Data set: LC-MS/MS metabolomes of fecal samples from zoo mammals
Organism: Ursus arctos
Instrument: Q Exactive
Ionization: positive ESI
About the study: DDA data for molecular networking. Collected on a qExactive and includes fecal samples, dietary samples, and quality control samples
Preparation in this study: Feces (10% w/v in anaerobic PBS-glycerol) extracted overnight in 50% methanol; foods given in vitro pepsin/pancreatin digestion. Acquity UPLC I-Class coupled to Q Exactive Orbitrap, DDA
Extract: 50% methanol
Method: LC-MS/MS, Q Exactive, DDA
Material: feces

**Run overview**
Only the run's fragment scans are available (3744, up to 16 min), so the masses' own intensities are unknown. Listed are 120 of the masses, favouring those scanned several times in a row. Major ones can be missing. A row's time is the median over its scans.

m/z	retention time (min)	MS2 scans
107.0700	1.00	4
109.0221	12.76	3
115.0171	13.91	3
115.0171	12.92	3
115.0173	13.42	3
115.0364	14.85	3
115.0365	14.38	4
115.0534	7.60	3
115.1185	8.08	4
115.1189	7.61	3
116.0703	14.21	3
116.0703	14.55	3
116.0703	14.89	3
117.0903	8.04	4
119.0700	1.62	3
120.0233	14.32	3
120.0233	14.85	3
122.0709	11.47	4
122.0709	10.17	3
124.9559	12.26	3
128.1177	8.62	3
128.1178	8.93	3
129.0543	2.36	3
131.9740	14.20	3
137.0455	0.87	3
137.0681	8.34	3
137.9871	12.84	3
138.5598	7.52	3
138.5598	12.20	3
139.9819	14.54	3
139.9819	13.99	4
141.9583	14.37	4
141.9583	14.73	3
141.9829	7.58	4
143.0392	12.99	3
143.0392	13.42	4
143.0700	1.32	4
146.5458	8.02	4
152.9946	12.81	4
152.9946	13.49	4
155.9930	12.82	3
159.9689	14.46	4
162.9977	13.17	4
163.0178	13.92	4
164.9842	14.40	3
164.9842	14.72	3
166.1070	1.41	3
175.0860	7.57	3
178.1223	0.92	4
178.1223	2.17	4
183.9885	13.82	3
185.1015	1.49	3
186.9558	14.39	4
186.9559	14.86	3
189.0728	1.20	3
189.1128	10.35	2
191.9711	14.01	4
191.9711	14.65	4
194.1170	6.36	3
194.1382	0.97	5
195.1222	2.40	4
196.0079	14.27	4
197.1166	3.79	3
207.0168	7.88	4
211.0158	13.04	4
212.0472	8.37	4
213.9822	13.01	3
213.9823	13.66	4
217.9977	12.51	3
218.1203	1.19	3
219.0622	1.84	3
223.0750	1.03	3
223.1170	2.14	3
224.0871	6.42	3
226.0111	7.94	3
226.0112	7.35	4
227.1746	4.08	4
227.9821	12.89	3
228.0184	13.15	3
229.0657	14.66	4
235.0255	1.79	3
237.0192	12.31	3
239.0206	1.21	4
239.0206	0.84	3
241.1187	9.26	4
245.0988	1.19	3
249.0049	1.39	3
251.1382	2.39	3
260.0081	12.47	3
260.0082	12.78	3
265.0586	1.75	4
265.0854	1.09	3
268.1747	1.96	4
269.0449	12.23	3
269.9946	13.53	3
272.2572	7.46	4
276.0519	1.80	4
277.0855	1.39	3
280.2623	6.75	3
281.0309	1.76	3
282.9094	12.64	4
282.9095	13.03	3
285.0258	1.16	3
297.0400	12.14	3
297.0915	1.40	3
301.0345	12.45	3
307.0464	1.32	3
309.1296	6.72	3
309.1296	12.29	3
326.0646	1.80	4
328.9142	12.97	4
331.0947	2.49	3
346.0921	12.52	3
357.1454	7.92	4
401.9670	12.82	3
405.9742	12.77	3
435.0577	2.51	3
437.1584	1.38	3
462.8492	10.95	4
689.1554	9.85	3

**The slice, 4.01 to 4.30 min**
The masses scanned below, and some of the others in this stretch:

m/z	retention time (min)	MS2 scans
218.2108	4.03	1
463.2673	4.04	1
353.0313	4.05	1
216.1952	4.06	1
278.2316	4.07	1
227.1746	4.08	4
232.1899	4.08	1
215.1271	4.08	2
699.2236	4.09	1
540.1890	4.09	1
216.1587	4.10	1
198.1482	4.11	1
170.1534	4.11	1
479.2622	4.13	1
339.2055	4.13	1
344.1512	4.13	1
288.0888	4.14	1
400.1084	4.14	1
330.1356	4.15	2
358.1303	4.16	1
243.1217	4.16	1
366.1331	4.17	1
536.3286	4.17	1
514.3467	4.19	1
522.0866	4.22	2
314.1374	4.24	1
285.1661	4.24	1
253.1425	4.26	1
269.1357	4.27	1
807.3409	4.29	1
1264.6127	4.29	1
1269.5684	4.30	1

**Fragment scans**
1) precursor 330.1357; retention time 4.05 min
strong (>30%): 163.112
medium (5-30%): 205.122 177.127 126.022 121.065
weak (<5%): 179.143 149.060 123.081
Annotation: Composition C15H24NO5S+; not identified further.
Fragment ions:
m/z 121.065 C8H9O+
m/z 126.022 C2H8NO3S+
m/z 149.060 C9H9O2+
m/z 163.112 C11H15O+
m/z 177.127 C12H17O+
m/z 179.143 C12H19O+
m/z 205.122 C13H17O2+

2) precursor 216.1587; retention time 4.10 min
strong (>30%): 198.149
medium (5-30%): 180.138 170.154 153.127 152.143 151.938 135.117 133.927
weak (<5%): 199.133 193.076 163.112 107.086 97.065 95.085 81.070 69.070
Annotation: Likely formula C11H21NO3 ([M+H]+, ion C11H22NO3+).
Ranked candidates for C11H21NO3 [M+H]+:
11-amino-11-oxoundecanoic acid, NC(=O)CCCCCCCCCC(=O)O (in silico) 0.19
11-amino-2-oxoundecanoic acid, NCCCCCCCCCC(=O)C(=O)O 0.03
not listed 0.78
Fragment ions:
m/z 69.070 C5H9+
m/z 97.065 C6H9O+
m/z 135.117 C10H15+
m/z 152.143 C10H18N+
m/z 153.127 C10H17O+
m/z 163.112 C11H15O+
m/z 170.154 C10H20NO+
m/z 180.138 C11H18NO+
m/z 198.149 C11H20NO2+

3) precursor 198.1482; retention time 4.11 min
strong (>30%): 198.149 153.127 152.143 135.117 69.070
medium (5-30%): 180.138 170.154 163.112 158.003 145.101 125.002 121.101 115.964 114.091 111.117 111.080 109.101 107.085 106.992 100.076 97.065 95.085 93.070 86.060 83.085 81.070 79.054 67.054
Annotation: Comes out with scan 2, and together they fit one molecule, C11H21NO3, as [M+H]+ there and [M+H-H2O]+ here. That would make the ion C11H20NO2+.
Fragment ions:
m/z 67.054 C5H7+
m/z 69.070 C5H9+
m/z 79.054 C6H7+
m/z 81.070 C6H9+
m/z 83.085 C6H11+
m/z 86.060 C4H8NO+
m/z 93.070 C7H9+
m/z 95.085 C7H11+
m/z 97.065 C6H9O+
m/z 100.076 C5H10NO+
m/z 107.085 C8H11+
m/z 109.101 C8H13+
m/z 111.080 C7H11O+
m/z 111.117 C8H15+
m/z 114.091 C6H12NO+
m/z 121.101 C9H13+
m/z 135.117 C10H15+
m/z 145.101 C11H13+
m/z 152.143 C10H18N+
m/z 153.127 C10H17O+
m/z 163.112 C11H15O+
m/z 170.154 C10H20NO+
m/z 180.138 C11H18NO+
m/z 198.149 precursor

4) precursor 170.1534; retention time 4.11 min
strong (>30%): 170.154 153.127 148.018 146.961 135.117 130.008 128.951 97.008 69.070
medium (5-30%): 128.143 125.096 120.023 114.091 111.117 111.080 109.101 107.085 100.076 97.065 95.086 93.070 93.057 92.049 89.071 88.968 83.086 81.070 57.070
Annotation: Composition C10H20NO+; not identified further.

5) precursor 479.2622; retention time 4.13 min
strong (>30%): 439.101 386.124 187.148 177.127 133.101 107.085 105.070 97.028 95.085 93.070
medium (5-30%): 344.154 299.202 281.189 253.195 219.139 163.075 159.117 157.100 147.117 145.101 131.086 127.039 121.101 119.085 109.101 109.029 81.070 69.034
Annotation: Tentative composition C26H39O8+.
Fragment ions:
m/z 69.034 C4H5O+
m/z 81.070 C6H9+
m/z 93.070 C7H9+
m/z 95.085 C7H11+
m/z 97.028 C5H5O2+
m/z 105.070 C8H9+
m/z 107.085 C8H11+
m/z 109.029 C6H5O2+
m/z 109.101 C8H13+
m/z 119.085 C9H11+
m/z 121.101 C9H13+
m/z 127.039 C6H7O3+
m/z 131.086 C10H11+
m/z 133.101 C10H13+
m/z 145.101 C11H13+
m/z 147.117 C11H15+
m/z 157.100 C12H13+
m/z 159.117 C12H15+
m/z 163.075 C10H11O2+
m/z 177.127 C12H17O+
m/z 187.148 C14H19+
m/z 253.195 C19H25+
m/z 281.189 C20H25O+

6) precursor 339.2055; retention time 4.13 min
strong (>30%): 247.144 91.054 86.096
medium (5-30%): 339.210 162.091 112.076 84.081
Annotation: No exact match. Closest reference: Denatonium, CC[N+](CC)(CC(=O)Nc1c(C)cccc1C)Cc1ccccc1 ([M]+ 325.2274), shifted by +13.9793 (+O -H2). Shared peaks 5, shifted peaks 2. That gives C21H27N2O2+. Most simply CH2 oxidized to a carbonyl, position undetermined.
Fragment ions:
m/z 84.081 C5H10N+
m/z 86.096 C5H12N+
m/z 91.054 C7H7+
m/z 112.076 C6H10NO+
m/z 162.091 C10H12NO+
m/z 247.144 C14H19N2O2+
m/z 339.210 precursor

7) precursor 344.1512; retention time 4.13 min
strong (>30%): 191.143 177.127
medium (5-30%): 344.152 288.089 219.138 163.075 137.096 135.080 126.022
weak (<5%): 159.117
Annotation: Likely formula C16H25NO5S ([M+H]+, ion C16H26NO5S+).
Fragment ions:
m/z 126.022 C2H8NO3S+
m/z 135.080 C9H11O+
m/z 137.096 C9H13O+
m/z 163.075 C10H11O2+
m/z 177.127 C12H17O+
m/z 191.143 C13H19O+
m/z 219.138 C14H19O2+
m/z 288.089 C12H18NO5S+
m/z 344.152 precursor

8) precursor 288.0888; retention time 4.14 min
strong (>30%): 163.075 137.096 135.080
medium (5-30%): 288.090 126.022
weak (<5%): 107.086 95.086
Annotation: Likely formula C12H17NO5S ([M+H]+, ion C12H18NO5S+).
Fragment ions:
m/z 107.086 C8H11+
m/z 126.022 C2H8NO3S+
m/z 135.080 C9H11O+
m/z 137.096 C9H13O+
m/z 163.075 C10H11O2+
m/z 288.090 precursor

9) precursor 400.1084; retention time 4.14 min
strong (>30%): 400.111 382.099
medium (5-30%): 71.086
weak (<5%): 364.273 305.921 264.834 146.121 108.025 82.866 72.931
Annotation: Neutral losses: H2O to 382.099. Small ions: 71.086 C5H11+. Formula: undetermined. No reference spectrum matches.

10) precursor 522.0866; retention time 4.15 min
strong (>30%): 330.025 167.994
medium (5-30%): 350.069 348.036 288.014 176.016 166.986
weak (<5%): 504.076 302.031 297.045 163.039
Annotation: Tentative formulas, best first: C23H24NO9S2+ 0.08. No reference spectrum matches.

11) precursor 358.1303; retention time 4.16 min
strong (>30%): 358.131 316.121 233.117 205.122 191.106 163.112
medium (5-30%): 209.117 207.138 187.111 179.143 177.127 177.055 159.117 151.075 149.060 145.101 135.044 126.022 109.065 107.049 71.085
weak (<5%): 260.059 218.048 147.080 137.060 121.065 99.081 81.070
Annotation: Tentative composition C16H24NO6S+.
Fragment ions:
m/z 71.085 C5H11+
m/z 81.070 C6H9+
m/z 99.081 C6H11O+
m/z 107.049 C7H7O+
m/z 109.065 C7H9O+
m/z 121.065 C8H9O+
m/z 126.022 C2H8NO3S+
m/z 135.044 C8H7O2+
m/z 137.060 C8H9O2+
m/z 145.101 C11H13+
m/z 147.080 C10H11O+
m/z 149.060 C9H9O2+
m/z 151.075 C9H11O2+
m/z 159.117 C12H15+
m/z 163.112 C11H15O+
m/z 177.055 C10H9O3+
m/z 177.127 C12H17O+
m/z 179.143 C12H19O+
m/z 187.111 C13H15O+
m/z 191.106 C12H15O2+
m/z 205.122 C13H17O2+
m/z 207.138 C13H19O2+
m/z 209.117 C12H17O3+
m/z 218.048 C8H12NO4S+
m/z 233.117 C14H17O3+
m/z 260.059 C10H14NO5S+
m/z 316.121 C14H22NO5S+
m/z 358.131 precursor

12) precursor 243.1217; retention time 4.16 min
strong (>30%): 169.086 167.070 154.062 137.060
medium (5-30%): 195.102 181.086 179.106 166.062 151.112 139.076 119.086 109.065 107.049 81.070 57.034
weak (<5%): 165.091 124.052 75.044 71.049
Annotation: Likely formula C12H18O5 ([M+H]+, ion C12H19O5+).
Ranked candidates for C12H18O5 [M+H]+:
COc1cc(C)cc(OC)c1OCC(O)CO (in silico) 0.12
3-(2,5-dimethoxy-4-methylphenoxy)propane-1,2-diol, COc1cc(OCC(O)CO)c(OC)cc1C 0.03
not listed 0.85
Fragment ions:
m/z 57.034 C3H5O+
m/z 81.070 C6H9+
m/z 107.049 C7H7O+
m/z 109.065 C7H9O+
m/z 119.086 C9H11+
m/z 137.060 C8H9O2+
m/z 139.076 C8H11O2+
m/z 151.112 C10H15O+
m/z 154.062 C8H10O3+•
m/z 166.062 C9H10O3+•
m/z 167.070 C9H11O3+
m/z 169.086 C9H13O3+
m/z 179.106 C11H15O2+
m/z 181.086 C10H13O3+
m/z 195.102 C11H15O3+

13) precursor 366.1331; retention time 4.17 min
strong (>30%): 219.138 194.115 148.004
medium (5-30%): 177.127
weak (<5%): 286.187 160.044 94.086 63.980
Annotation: Elutes with scan 7, and the two masses fit one molecule, C16H25NO5S, as [M+H]+ there and [M+Na]+ here. The ion is then C16H25NNaO5S+.
Fragment ions:
m/z 177.127 C12H17O+
m/z 194.115 C9H17NNaO2+
m/z 219.138 C14H19O2+

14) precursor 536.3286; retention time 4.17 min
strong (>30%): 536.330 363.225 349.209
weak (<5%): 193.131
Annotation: Tentative composition C26H47N3NaO7+.
Fragment ions:
m/z 193.131 C9H18N2NaO+
m/z 349.209 C17H30N2NaO4+
m/z 363.225 C18H32N2NaO4+
m/z 536.330 precursor

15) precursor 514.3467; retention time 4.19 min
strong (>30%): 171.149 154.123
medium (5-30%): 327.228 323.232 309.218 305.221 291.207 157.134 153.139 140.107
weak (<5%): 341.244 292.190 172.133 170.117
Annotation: Tentative composition C26H48N3O7+. This scan alone may not settle the call.
Fragment ions:
m/z 140.107 C8H14NO+
m/z 153.139 C9H17N2+
m/z 154.123 C9H16NO+
m/z 157.134 C8H17N2O+
m/z 170.117 C9H16NO2+
m/z 171.149 C9H19N2O+
m/z 172.133 C9H18NO2+
m/z 291.207 C17H27N2O2+
m/z 305.221 C18H29N2O2+
m/z 309.218 C17H29N2O3+
m/z 323.232 C18H31N2O3+
m/z 327.228 C17H31N2O4+
m/z 341.244 C18H33N2O4+

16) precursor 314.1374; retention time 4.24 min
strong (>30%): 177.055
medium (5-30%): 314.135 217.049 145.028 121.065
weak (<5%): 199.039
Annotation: Composition C18H20NO4+; not identified further. Likely class: Phenols.
Fragment ions:
m/z 121.065 C8H9O+
m/z 145.028 C9H5O2+
m/z 177.055 C10H9O3+
m/z 217.049 C12H9O4+
m/z 314.135 precursor

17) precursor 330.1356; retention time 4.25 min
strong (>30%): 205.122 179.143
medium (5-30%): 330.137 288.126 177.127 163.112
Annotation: Tentative composition C15H24NO5S+.
Ranked candidates for C15H25NO6S [M+H-H2O]+:
CCCCCc1cc(C)c(C(O)CC(=O)NCCS(=O)(=O)O)o1 (in silico) 0.11
not listed 0.89
Fragment ions:
m/z 163.112 C11H15O+
m/z 177.127 C12H17O+
m/z 179.143 C12H19O+
m/z 205.122 C13H17O2+
m/z 288.126 C13H22NO4S+
m/z 330.137 precursor

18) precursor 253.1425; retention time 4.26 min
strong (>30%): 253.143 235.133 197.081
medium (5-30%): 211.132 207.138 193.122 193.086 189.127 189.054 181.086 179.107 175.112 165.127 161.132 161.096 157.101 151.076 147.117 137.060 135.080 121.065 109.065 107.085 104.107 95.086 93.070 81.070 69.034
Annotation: Composition C14H21O4+; not identified further.
Fragment ions:
m/z 69.034 C4H5O+
m/z 81.070 C6H9+
m/z 93.070 C7H9+
m/z 95.086 C7H11+
m/z 107.085 C8H11+
m/z 109.065 C7H9O+
m/z 121.065 C8H9O+
m/z 135.080 C9H11O+
m/z 137.060 C8H9O2+
m/z 147.117 C11H15+
m/z 151.076 C9H11O2+
m/z 157.101 C12H13+
m/z 161.096 C11H13O+
m/z 161.132 C12H17+
m/z 165.127 C11H17O+
m/z 175.112 C12H15O+
m/z 179.107 C11H15O2+
m/z 181.086 C10H13O3+
m/z 189.127 C13H17O+
m/z 193.086 C11H13O3+
m/z 193.122 C12H17O2+
m/z 197.081 C10H13O4+
m/z 207.138 C13H19O2+
m/z 235.133 C14H19O3+
m/z 253.143 precursor

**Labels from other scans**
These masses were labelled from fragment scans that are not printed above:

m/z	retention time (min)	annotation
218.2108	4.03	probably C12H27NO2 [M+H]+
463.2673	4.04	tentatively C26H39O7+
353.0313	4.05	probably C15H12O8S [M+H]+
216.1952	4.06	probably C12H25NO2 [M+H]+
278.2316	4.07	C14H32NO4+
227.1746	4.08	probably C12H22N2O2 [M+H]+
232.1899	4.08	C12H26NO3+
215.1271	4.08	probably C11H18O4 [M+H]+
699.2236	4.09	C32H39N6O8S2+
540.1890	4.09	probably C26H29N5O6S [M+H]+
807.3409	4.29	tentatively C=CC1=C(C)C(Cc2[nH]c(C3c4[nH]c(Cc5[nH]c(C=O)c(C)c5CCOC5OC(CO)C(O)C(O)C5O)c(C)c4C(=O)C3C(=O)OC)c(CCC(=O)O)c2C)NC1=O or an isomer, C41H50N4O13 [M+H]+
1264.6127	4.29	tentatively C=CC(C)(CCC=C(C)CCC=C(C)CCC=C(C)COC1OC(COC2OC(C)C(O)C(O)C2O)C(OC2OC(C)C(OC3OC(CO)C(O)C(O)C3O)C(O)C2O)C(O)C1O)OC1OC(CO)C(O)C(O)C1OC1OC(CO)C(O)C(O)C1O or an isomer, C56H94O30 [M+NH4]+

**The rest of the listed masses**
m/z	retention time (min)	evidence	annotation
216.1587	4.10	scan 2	probably C11H21NO3 [M+H]+
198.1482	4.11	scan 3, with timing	probably [M+H-H2O]+ of the molecule that gives 216.1587 (C11H21NO3)
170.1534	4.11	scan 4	probably C10H20NO+
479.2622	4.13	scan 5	tentatively C26H39O8+
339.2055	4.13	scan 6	C21H27N2O2+
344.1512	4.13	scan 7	probably C16H25NO5S [M+H]+
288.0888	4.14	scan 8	probably C12H17NO5S [M+H]+
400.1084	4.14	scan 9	not assigned
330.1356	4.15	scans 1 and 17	C15H24NO5S+
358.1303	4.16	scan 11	tentatively C16H24NO6S+
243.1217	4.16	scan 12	probably C12H18O5 [M+H]+
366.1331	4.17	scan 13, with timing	probably [M+Na]+ of the molecule that gives 344.1512 (C16H25NO5S)
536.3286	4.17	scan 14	tentatively C26H47N3NaO7+
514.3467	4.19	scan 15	tentatively C26H48N3O7+
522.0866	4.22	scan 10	not assigned
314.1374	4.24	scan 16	C18H20NO4+
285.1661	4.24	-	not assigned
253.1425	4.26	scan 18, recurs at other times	C14H21O4+ (perhaps background, or a peak's tail)
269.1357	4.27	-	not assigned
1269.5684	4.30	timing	probably [M+Na]+ of the molecule that gives 1264.6127 (C56H94O30)

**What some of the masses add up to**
- At 4.10 min, 2 masses probably come from one molecule, C11H21NO3: 216.1587 [M+H]+ and 198.1482 [M+H-H2O]+.
- At 4.13 min, 2 masses probably come from one molecule, C16H25NO5S: 344.1512 [M+H]+ and 366.1331 [M+Na]+.
- At 4.29 min, 2 masses probably come from one molecule, tentatively C=CC(C)(CCC=C(C)CCC=C(C)CCC=C(C)COC1OC(COC2OC(C)C(O)C(O)C2O)C(OC2OC(C)C(OC3OC(CO)C(O)C(O)C3O)C(O)C2O)C(O)C1O)OC1OC(CO)C(O)C(O)C1OC1OC(CO)C(O)C(O)C1O or an isomer (C56H94O30): 1264.6127 [M+NH4]+ and 1269.5684 [M+Na]+.